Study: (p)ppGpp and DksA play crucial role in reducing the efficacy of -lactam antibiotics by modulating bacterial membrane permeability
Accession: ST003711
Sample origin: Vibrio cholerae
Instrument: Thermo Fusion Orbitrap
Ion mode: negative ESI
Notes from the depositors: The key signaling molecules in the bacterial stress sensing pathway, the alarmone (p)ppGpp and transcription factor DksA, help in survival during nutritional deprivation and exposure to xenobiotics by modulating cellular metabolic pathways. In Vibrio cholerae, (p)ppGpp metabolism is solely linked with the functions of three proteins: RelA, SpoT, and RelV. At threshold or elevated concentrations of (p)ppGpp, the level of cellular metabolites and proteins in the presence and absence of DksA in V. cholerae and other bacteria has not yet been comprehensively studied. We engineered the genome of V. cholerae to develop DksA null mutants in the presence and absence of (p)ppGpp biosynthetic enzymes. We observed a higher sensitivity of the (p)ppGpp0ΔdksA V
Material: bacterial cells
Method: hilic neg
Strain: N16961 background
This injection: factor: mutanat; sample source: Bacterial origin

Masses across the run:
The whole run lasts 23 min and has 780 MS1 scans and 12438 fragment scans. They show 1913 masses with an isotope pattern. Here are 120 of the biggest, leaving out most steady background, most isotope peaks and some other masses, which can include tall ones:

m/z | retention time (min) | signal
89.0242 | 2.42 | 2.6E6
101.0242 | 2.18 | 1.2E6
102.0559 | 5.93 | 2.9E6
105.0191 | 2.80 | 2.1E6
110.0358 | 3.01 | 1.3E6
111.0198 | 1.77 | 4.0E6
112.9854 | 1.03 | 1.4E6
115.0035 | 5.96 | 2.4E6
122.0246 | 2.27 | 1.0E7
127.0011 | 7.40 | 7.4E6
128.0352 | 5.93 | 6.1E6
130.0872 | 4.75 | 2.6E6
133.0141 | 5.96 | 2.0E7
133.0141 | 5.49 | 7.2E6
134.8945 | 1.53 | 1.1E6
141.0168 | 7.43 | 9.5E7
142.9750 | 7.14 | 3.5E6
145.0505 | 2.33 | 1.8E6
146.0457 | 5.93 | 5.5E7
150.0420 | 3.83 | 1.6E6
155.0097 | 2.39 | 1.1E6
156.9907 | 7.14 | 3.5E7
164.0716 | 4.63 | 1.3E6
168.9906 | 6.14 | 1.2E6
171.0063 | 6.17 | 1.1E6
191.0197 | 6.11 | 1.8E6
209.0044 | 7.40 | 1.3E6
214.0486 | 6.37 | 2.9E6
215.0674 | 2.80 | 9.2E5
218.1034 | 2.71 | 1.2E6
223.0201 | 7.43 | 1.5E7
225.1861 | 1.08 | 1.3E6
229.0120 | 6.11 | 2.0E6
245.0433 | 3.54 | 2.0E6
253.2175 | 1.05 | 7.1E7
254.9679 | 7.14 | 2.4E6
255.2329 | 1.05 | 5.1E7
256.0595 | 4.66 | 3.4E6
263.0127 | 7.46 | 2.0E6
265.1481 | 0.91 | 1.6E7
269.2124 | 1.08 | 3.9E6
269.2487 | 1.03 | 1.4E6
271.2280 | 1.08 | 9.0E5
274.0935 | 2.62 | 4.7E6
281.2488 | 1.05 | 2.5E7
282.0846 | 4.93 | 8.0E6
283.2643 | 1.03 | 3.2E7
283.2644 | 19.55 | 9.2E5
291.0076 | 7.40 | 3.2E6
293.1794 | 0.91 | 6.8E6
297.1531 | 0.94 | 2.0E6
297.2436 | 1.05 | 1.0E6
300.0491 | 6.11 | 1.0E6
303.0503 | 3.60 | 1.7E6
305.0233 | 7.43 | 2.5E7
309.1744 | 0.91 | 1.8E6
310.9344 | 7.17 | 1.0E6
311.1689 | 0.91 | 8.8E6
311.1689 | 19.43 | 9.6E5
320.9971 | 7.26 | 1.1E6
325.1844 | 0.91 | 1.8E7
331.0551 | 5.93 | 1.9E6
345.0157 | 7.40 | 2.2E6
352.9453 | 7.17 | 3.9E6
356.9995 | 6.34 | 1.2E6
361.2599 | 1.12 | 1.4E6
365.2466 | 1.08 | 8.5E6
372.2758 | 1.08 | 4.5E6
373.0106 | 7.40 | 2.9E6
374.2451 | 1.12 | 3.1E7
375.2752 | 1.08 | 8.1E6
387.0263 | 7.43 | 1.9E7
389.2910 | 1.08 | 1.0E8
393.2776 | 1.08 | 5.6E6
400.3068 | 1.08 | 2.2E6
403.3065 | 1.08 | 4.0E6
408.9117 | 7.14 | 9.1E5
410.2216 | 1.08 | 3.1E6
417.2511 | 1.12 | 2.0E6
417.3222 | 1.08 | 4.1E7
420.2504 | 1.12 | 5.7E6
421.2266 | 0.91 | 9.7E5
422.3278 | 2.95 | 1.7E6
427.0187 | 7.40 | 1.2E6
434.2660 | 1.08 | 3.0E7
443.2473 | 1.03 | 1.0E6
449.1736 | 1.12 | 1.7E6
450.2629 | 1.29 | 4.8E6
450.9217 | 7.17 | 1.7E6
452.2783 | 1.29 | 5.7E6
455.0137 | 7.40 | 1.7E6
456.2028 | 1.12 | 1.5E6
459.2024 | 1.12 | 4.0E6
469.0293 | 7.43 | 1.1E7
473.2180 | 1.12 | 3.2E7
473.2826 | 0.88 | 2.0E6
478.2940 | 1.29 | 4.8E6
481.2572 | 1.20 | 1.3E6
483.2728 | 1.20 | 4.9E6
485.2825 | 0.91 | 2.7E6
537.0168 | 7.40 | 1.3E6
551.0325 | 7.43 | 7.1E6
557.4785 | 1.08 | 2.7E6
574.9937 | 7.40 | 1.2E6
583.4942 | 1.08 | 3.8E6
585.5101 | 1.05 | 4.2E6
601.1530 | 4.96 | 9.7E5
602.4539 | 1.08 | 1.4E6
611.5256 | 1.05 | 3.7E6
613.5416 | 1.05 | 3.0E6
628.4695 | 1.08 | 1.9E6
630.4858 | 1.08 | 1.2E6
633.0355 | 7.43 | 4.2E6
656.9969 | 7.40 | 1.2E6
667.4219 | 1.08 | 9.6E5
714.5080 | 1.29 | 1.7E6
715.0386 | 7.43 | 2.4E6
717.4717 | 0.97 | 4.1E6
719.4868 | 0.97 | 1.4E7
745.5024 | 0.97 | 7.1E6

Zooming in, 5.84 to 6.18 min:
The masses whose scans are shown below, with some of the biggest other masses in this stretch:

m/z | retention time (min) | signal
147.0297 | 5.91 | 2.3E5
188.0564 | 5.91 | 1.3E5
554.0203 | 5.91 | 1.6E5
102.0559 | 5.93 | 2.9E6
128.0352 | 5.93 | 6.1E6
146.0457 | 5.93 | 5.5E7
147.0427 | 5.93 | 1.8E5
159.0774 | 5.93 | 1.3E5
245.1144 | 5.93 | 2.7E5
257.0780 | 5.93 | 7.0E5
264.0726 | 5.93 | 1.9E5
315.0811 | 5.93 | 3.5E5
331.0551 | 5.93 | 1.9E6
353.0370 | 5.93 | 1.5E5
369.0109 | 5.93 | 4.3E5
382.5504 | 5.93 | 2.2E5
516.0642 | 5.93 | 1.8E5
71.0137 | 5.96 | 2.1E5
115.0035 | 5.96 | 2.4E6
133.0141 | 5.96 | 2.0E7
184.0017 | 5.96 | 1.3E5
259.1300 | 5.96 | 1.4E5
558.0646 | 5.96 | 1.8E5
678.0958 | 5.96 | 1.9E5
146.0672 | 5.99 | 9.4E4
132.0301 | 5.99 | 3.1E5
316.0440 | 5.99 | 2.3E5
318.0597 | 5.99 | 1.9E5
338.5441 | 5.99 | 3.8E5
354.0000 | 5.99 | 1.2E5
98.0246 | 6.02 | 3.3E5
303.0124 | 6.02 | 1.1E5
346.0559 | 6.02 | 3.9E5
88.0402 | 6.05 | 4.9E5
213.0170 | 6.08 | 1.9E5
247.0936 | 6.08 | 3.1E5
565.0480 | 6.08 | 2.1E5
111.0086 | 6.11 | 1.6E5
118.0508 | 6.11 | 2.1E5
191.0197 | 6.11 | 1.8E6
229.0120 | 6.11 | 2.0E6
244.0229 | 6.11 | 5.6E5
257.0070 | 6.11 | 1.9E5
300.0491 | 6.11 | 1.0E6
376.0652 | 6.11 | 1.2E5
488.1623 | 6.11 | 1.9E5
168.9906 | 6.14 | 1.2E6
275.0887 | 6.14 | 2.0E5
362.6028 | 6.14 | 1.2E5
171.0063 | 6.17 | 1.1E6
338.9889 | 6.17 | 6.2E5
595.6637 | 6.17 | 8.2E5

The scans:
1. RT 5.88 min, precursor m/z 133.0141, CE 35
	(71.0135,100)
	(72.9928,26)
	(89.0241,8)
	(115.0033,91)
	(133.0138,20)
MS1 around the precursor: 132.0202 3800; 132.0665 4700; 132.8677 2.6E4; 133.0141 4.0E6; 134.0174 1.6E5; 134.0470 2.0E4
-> Ion formula C4H5O5-; adduct and structure open. Confidence 1.00. Class: Hydroxy acids and derivatives.
Peak assignments:
- m/z 71.0135 C3H3O2- (CH2O3 lost)
- m/z 72.9928 C2HO3- (C2H4O2 lost)
- m/z 89.0241 C3H5O3- (CO2 lost)
- m/z 115.0033 C4H3O4- (H2O lost)
- m/z 133.0138 C4H5O5- precursor

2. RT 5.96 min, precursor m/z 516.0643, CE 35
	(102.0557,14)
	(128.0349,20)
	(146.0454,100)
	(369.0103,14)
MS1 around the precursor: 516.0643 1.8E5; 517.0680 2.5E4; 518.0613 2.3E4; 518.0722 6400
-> Precursor ion composition C14H21F3NO14S-; no structure assigned.
Peak assignments:
- m/z 102.0557 C4H8NO2-
- m/z 146.0454 C5H8NO4-

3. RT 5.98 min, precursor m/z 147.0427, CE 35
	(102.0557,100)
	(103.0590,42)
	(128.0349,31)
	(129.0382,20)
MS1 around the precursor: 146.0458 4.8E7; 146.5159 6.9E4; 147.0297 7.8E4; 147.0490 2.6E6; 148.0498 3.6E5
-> No annotation. The spectrum may be mixed.

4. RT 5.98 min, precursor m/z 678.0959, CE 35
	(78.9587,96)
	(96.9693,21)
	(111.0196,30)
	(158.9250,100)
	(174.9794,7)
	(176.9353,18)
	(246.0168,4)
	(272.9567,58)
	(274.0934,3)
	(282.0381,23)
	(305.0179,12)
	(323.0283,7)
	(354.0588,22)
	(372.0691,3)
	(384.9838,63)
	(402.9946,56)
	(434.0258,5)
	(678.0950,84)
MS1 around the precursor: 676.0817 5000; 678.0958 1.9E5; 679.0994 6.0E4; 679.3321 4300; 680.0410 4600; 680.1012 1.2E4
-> Ion formula C20H30N3O19P2-; adduct and structure open. Confidence 1.00. Class: Pyrimidine nucleotides.
Peak assignments:
- m/z 78.9587 O3P-
- m/z 96.9693 H2O4P-
- m/z 111.0196 C4H3N2O2-
- m/z 174.9794 C5H4O5P-
- m/z 282.0381 C8H13NO8P-
- m/z 354.0588 C11H17NO10P-
- m/z 678.0950 C20H30N3O19P2- precursor

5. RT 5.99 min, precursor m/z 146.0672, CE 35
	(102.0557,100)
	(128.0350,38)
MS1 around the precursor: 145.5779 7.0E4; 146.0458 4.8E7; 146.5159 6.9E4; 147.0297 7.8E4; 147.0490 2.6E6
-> Not annotated. The spectrum may be mixed.

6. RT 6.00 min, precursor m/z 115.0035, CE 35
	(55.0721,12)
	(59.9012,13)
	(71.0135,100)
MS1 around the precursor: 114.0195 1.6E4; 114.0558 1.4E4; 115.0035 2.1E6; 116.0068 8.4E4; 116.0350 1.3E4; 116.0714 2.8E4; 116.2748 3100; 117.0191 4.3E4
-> Appears at about the same time as scan 1, which has this ion among its fragments, so it may be a piece broken off in the ion source. Going by this scan only: Ion C4H3O4-, likely [M-H]- of C4H4O4; structure open. Confidence 0.93.
Peak assignments:
- m/z 71.0135 C3H3O2- (CO2 lost)
Structure candidates for C4H4O4 [M-H]-, most likely first:
- Fumaric acid, O=C(O)C=CC(=O)O, p=32%
- 2-oxooxetane-3-carboxylic acid, O=C(O)C1COC1=O, p=7%
- 3-hydroxy-4-oxobut-2-enoic acid, O=CC(O)=CC(=O)O, p=4%
- something else, p=57%

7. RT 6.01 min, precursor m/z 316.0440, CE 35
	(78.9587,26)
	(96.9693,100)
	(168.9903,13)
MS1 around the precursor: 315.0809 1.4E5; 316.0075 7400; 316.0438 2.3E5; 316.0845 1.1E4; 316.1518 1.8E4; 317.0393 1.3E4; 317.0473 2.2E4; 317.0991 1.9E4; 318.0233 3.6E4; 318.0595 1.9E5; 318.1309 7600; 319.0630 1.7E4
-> Ion C8H15NO10P-, likely [M-H]- of C8H16NO10P; structure open. Confidence 0.98.
Peak assignments:
- m/z 78.9587 O3P-
- m/z 96.9693 H2O4P-
- m/z 168.9903 C3H6O6P-

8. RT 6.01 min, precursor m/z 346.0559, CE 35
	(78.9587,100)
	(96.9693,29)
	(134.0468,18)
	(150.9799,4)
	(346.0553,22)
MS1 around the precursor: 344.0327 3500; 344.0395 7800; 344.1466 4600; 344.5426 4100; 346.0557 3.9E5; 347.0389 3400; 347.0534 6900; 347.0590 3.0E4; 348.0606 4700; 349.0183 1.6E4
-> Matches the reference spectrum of adenosine 5'-monophosphate. Formula C10H14N5O7P, ion [M-H]-, structure OC1C(O)C(COP(=O)(O)O)OC1n1cnc2c(N)ncnc21. Ambiguous: 3'-AMP (Nc1ncnc2c1ncn2C1OC(CO)C(OP(=O)(O)O)C1O) fits too. Belongs to Nucleosides, nucleotides, and analogues / Purine nucleotides.
Peak assignments:
- m/z 78.9587 O3P-
- m/z 96.9693 H2O4P-
- m/z 134.0468 C5H4N5-
- m/z 150.9799 C3H4O5P-
- m/z 346.0553 C10H13N5O7P- precursor

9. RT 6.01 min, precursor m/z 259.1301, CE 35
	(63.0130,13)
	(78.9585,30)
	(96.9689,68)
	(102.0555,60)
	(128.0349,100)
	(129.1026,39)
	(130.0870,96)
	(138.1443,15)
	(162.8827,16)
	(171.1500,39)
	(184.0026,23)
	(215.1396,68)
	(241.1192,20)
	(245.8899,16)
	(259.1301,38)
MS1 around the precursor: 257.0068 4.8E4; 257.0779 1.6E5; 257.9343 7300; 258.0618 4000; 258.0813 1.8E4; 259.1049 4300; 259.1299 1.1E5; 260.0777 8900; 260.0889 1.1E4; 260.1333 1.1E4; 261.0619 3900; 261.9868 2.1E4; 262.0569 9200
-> Tentatively Leu-Glu, CC(C)CC(N)C(=O)NC(CCC(=O)O)C(=O)O or a related isomer (C11H20N2O5, [M-H]-). Confidence 0.58. Class: Carboxylic acids and derivatives.
Peak assignments:
- m/z 102.0555 C4H8NO2-
- m/z 128.0349 C5H6NO3-
- m/z 129.1026 C6H13N2O-
- m/z 130.0870 C6H12NO2-
- m/z 171.1500 C9H19N2O- (C2O4 lost)
- m/z 215.1396 C10H19N2O3- (CO2 lost)
- m/z 241.1192 C11H17N2O4- (H2O lost)
- m/z 259.1301 C11H19N2O5- precursor

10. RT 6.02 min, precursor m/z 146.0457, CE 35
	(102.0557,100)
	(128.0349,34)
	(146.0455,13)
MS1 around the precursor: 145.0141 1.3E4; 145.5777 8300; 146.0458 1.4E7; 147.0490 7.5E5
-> C5H9NO4, seen as [M-H]-; assigned to glutamic acid, NC(CCC(=O)O)C(=O)O. Confidence 0.96. Class: Carboxylic acids and derivatives.
Peak assignments:
- m/z 102.0557 C4H8NO2- (CO2 lost)
- m/z 128.0349 C5H6NO3- (H2O lost)
- m/z 146.0455 C5H8NO4- precursor
Structure candidates for C5H9NO4 [M-H]-, most likely first:
- glutamic acid, NC(CCC(=O)O)C(=O)O, p=96%
- something else, p=4%

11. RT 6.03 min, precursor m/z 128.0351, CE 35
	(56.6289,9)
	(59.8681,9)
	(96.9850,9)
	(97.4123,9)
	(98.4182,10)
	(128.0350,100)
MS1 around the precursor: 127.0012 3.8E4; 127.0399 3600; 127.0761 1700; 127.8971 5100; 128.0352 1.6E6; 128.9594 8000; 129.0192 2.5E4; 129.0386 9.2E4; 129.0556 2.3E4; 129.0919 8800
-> Elutes with scan 10, whose fragments include this mass, so it may be a piece broken off in the ion source. From this scan alone: Ion formula C5H6NO3-; adduct and structure open. Another ion of the same compound would help confirm this.

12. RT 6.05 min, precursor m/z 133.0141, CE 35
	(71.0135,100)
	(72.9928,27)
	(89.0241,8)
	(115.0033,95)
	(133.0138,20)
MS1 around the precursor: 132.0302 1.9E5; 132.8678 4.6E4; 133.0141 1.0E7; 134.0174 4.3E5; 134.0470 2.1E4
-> Ion formula C4H5O5-; adduct and structure open. Confidence 1.00. Class: Hydroxy acids and derivatives.
Peak assignments:
- m/z 71.0135 C3H3O2- (CH2O3 lost)
- m/z 72.9928 C2HO3- (C2H4O2 lost)
- m/z 89.0241 C3H5O3- (CO2 lost)
- m/z 115.0033 C4H3O4- (H2O lost)
- m/z 133.0138 C4H5O5- precursor

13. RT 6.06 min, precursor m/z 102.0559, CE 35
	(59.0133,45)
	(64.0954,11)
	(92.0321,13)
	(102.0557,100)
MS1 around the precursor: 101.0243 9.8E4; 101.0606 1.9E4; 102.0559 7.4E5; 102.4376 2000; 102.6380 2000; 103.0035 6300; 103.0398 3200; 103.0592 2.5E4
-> Elutes with scan 10, whose fragments include this mass, so it may be a piece formed before the scan. Without that clue: Ion formula C4H8NO2-; adduct and structure open. Possibly formed in the source. Confidence 1.00.
Peak assignments:
- m/z 59.0133 C2H3O2- (C2H5N lost)
- m/z 102.0557 C4H8NO2- precursor

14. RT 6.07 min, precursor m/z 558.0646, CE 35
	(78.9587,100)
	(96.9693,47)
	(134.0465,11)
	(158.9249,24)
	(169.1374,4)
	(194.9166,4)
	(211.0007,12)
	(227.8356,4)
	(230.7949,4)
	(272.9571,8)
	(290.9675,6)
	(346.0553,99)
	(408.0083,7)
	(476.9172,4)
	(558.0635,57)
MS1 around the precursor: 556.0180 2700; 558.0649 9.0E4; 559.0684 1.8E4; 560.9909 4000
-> Putatively Adenosine 5'-diphosphoribose (C15H23N5O14P2, [M-H]-): OC1OC(COP(=O)(O)OP(=O)(O)OCC2OC(n3cnc4c(N)ncnc43)C(O)C2O)C(O)C1O Could also be Nc1ncnc2c1ncn2C1OC(COP(=O)(O)OP(=O)(O)OCC(O)C(O)C(O)C=O)C(O)C1O. Class: Nucleosides, nucleotides, and analogues > Purine nucleotides.
Peak assignments:
- m/z 78.9587 O3P-
- m/z 96.9693 H2O4P-
- m/z 134.0465 C5H4N5-
- m/z 211.0007 C5H8O7P-
- m/z 558.0635 C15H22N5O14P2- precursor

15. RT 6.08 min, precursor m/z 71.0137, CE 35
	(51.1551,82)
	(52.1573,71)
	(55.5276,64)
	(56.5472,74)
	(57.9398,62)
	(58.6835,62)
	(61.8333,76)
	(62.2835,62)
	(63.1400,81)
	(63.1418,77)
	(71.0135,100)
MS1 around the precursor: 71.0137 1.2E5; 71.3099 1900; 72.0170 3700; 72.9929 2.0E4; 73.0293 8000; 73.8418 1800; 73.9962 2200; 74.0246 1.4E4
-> Comes out with scan 6, whose fragments include this mass, so it may be a piece formed before the scan. Going by this scan only: Ion formula C3H3O2-; adduct and structure open. Possibly formed in the source. Some main peaks are unassigned, so the spectrum may be mixed.

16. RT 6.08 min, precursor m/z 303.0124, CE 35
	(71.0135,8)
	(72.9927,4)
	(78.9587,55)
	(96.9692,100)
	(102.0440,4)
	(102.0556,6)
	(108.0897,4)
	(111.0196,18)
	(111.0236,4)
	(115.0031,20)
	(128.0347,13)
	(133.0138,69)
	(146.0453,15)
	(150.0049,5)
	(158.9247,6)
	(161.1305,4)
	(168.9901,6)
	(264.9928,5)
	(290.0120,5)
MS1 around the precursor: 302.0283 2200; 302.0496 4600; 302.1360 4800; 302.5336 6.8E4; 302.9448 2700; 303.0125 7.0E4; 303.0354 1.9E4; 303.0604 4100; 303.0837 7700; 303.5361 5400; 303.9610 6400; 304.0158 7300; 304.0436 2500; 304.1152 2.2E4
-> Ion formula C7H12O11P-; adduct and structure open. Confidence 1.00.
Peak assignments:
- m/z 71.0135 C3H3O2-
- m/z 78.9587 O3P-
- m/z 96.9692 H2O4P-
- m/z 115.0031 C4H3O4-
- m/z 133.0138 C4H5O5-
- m/z 168.9901 C3H6O6P-

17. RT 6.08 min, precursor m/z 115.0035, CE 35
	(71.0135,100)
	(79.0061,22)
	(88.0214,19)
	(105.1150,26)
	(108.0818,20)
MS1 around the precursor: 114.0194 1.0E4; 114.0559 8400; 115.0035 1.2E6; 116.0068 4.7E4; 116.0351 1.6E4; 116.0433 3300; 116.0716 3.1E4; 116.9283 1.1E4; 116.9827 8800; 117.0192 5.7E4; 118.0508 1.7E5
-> This mass peaks at the same time as that of scan 1, whose fragments include this mass, so it may be a piece broken off in the ion source. Without that clue: Ion C4H3O4-, likely [M-H]- of C4H4O4; structure open. Confidence 0.93.
Peak assignments:
- m/z 71.0135 C3H3O2- (CO2 lost)
Structure candidates for C4H4O4 [M-H]-, most likely first:
- Fumaric acid, O=C(O)C=CC(=O)O, p=32%
- 2-methyl-3-oxooxirane-2-carboxylic acid, CC1(C(=O)O)OC1=O, p=3%
- 3-hydroxy-4-oxobut-2-enoic acid, O=CC(O)=CC(=O)O, p=3%
- something else, p=62%

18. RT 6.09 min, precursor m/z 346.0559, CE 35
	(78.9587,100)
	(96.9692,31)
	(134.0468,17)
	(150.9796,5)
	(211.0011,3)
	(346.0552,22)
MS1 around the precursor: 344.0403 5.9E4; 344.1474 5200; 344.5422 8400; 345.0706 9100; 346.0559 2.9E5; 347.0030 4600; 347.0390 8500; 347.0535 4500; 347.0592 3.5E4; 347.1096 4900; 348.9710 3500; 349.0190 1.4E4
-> C10H14N5O7P, seen as [M-H]-. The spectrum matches adenosine 5'-monophosphate, Nc1ncnc2c1ncn2C1OC(COP(=O)(O)O)C(O)C1O (MSI level 2). Ambiguous: 3'-AMP (Nc1ncnc2c1ncn2C1OC(CO)C(OP(=O)(O)O)C1O) fits too. (Nucleosides, nucleotides, and analogues > Purine nucleotides).
Peak assignments:
- m/z 78.9587 O3P-
- m/z 96.9692 H2O4P-
- m/z 134.0468 C5H4N5-
- m/z 150.9796 C3H4O5P-
- m/z 346.0552 C10H13N5O7P- precursor

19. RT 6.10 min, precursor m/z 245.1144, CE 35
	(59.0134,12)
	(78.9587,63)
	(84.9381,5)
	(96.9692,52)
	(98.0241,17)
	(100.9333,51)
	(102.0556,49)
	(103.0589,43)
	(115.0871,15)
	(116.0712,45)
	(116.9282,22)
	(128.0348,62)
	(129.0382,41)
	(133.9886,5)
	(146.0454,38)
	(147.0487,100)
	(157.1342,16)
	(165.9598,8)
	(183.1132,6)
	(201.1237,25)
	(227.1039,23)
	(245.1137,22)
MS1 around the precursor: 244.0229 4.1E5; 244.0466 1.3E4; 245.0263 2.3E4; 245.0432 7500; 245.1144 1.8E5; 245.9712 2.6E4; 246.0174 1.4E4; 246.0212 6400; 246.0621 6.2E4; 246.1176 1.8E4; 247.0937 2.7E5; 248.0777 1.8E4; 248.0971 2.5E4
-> Ion formula C10H17N2O5-; adduct and structure open. A better scan would help confirm this. Some main peaks are unassigned, so the spectrum may be mixed.

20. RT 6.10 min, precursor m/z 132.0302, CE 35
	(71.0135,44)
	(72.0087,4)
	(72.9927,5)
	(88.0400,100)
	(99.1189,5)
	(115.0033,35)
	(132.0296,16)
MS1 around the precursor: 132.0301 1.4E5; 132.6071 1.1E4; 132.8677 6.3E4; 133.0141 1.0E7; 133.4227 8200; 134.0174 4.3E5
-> C4H7NO4, seen as [M-H]-; assigned to Aspartic acid, NC(CC(=O)O)C(=O)O. Confidence 0.96. Class: Carboxylic acids and derivatives.
Peak assignments:
- m/z 71.0135 C3H3O2- (CH3NO2 lost)
- m/z 72.0087 C2H2NO2- (C2H4O2 lost)
- m/z 72.9927 C2HO3- (C2H5NO lost)
- m/z 88.0400 C3H6NO2- (CO2 lost)
- m/z 115.0033 C4H3O4- (NH3 lost)
- m/z 132.0296 C4H6NO4- precursor
Structure candidates for C4H7NO4 [M-H]-, most likely first:
- Aspartic acid, NC(CC(=O)O)C(=O)O, p=96%
- something else, p=4%

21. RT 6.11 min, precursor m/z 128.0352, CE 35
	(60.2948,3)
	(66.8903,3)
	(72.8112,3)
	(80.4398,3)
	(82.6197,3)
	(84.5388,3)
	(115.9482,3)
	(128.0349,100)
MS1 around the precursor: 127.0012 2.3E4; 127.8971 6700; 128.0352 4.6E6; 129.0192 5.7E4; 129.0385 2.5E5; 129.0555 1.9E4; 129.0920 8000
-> Comes out with scan 10, whose fragments include this mass, so it may be a piece formed before the scan. Without that clue: Ion formula probably C5H6NO3-. A better scan would help confirm this.

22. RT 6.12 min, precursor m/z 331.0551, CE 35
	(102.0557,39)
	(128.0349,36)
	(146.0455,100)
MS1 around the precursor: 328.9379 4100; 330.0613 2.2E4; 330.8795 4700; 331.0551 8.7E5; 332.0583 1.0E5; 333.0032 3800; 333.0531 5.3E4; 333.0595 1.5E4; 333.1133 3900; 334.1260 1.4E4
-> Ion formula probably C8H16N2O10P-. Another ion of the same compound would help confirm this. Confidence 0.73.
Peak assignments:
- m/z 102.0557 C4H8NO2-
- m/z 128.0349 C5H6NO3-
- m/z 146.0455 C5H8NO4-

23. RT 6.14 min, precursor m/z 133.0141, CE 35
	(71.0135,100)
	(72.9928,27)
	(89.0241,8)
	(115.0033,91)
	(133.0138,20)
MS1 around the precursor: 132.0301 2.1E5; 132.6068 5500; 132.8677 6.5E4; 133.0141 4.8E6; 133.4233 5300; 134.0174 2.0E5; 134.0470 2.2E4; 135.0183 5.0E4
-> Ion formula C4H5O5-; adduct and structure open. Confidence 1.00. Class: Hydroxy acids and derivatives.
Peak assignments:
- m/z 71.0135 C3H3O2- (CH2O3 lost)
- m/z 72.9928 C2HO3- (C2H4O2 lost)
- m/z 89.0241 C3H5O3- (CO2 lost)
- m/z 115.0033 C4H3O4- (H2O lost)
- m/z 133.0138 C4H5O5- precursor

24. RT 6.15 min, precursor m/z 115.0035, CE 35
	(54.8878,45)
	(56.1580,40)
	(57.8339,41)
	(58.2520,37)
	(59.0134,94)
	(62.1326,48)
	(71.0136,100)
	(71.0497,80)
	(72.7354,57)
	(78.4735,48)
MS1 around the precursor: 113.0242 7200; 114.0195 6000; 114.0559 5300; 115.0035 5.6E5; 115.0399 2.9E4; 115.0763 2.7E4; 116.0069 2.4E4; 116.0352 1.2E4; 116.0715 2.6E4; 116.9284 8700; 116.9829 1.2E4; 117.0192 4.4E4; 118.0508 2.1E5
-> This mass peaks at the same time as that of scan 1, whose fragments include this mass, so it may be a piece formed before the scan. From this scan alone: Ion formula C4H3O4-; adduct and structure open. Possibly formed in the source. Some main peaks are unassigned, so the spectrum may be mixed.

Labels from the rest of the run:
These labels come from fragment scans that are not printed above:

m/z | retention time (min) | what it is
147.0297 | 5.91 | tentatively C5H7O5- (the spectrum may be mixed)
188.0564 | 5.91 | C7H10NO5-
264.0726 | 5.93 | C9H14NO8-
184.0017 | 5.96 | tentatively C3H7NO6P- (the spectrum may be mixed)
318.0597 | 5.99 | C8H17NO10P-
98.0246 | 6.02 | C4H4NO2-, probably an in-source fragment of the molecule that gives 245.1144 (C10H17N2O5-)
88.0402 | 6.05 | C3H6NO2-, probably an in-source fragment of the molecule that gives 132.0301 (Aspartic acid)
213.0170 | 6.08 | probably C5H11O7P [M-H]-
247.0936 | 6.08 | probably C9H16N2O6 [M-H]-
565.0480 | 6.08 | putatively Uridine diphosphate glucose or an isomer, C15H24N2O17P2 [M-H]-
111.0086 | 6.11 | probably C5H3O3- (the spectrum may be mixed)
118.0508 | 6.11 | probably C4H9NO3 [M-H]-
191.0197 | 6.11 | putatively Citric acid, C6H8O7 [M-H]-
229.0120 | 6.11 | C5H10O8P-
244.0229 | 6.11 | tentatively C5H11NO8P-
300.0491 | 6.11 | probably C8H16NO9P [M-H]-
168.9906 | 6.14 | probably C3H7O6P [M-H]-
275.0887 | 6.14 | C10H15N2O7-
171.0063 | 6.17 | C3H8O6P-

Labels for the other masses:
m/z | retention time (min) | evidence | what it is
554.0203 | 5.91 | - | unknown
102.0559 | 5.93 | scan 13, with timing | C4H8NO2-, probably an in-source fragment of the molecule that gives 146.0457 (glutamic acid)
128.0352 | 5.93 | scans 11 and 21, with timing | C5H6NO3-, probably an in-source fragment of the molecule that gives 146.0457 (glutamic acid)
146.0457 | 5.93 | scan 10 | glutamic acid, C5H9NO4 [M-H]-
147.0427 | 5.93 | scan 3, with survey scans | probably an isotope peak of 146.0457
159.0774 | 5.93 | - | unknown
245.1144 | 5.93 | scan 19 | probably C10H17N2O5- (the spectrum may be mixed)
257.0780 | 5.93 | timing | probably [2M-H]- of the molecule that gives 188.0564 (C5H7NO3)
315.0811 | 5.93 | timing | probably [2M+Na-2H]- of the molecule that gives 146.0457 (glutamic acid)
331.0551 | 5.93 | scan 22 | tentatively C8H16N2O10P-
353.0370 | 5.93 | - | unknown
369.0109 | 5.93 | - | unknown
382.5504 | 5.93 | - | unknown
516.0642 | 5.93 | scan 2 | C14H21F3NO14S-
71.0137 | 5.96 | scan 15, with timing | C3H3O2-, probably an in-source fragment of the molecule that gives 132.0301 (Aspartic acid)
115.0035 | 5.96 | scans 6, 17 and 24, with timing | C4H3O4-, probably an in-source fragment of the molecule that gives 133.0141 (C4H5O5-)
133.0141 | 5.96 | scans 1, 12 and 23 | C4H5O5-
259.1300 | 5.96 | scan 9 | tentatively Leu-Glu or an isomer, C11H20N2O5 [M-H]-
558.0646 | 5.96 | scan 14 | putatively Adenosine 5'-diphosphoribose or an isomer, C15H23N5O14P2 [M-H]-
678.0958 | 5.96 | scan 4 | C20H30N3O19P2-
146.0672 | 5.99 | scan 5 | unknown
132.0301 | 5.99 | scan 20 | Aspartic acid, C4H7NO4 [M-H]-
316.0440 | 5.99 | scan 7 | probably C8H16NO10P [M-H]-
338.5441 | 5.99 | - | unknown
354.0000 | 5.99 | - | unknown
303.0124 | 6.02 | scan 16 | C7H12O11P-
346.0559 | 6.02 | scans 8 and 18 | putatively adenosine 5'-monophosphate or an isomer, C10H14N5O7P [M-H]-
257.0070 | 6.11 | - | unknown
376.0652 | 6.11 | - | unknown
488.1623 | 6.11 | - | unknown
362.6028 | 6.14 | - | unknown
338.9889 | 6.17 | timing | probably [2M-H]- of the molecule that gives 168.9906 (C3H7O6P)
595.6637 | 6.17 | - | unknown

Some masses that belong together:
- At 5.91 min, 2 masses probably come from one molecule, C5H7NO3: 188.0564 [M+CH3COO]- and 257.0780 [2M-H]-.
- At 5.93 min, 4 masses probably come from one molecule, glutamic acid (C5H9NO4): 146.0457 [M-H]-, 315.0811 [2M+Na-2H]-, 102.0559 fragment and 128.0352 fragment.
- At 5.99 min, 3 masses probably come from one molecule, Aspartic acid (C4H7NO4): 132.0301 [M-H]-, 71.0137 fragment and 88.0402 fragment.
- At 6.14 min, 2 masses probably come from one molecule, C3H7O6P: 168.9906 [M-H]- and 338.9889 [2M-H]-.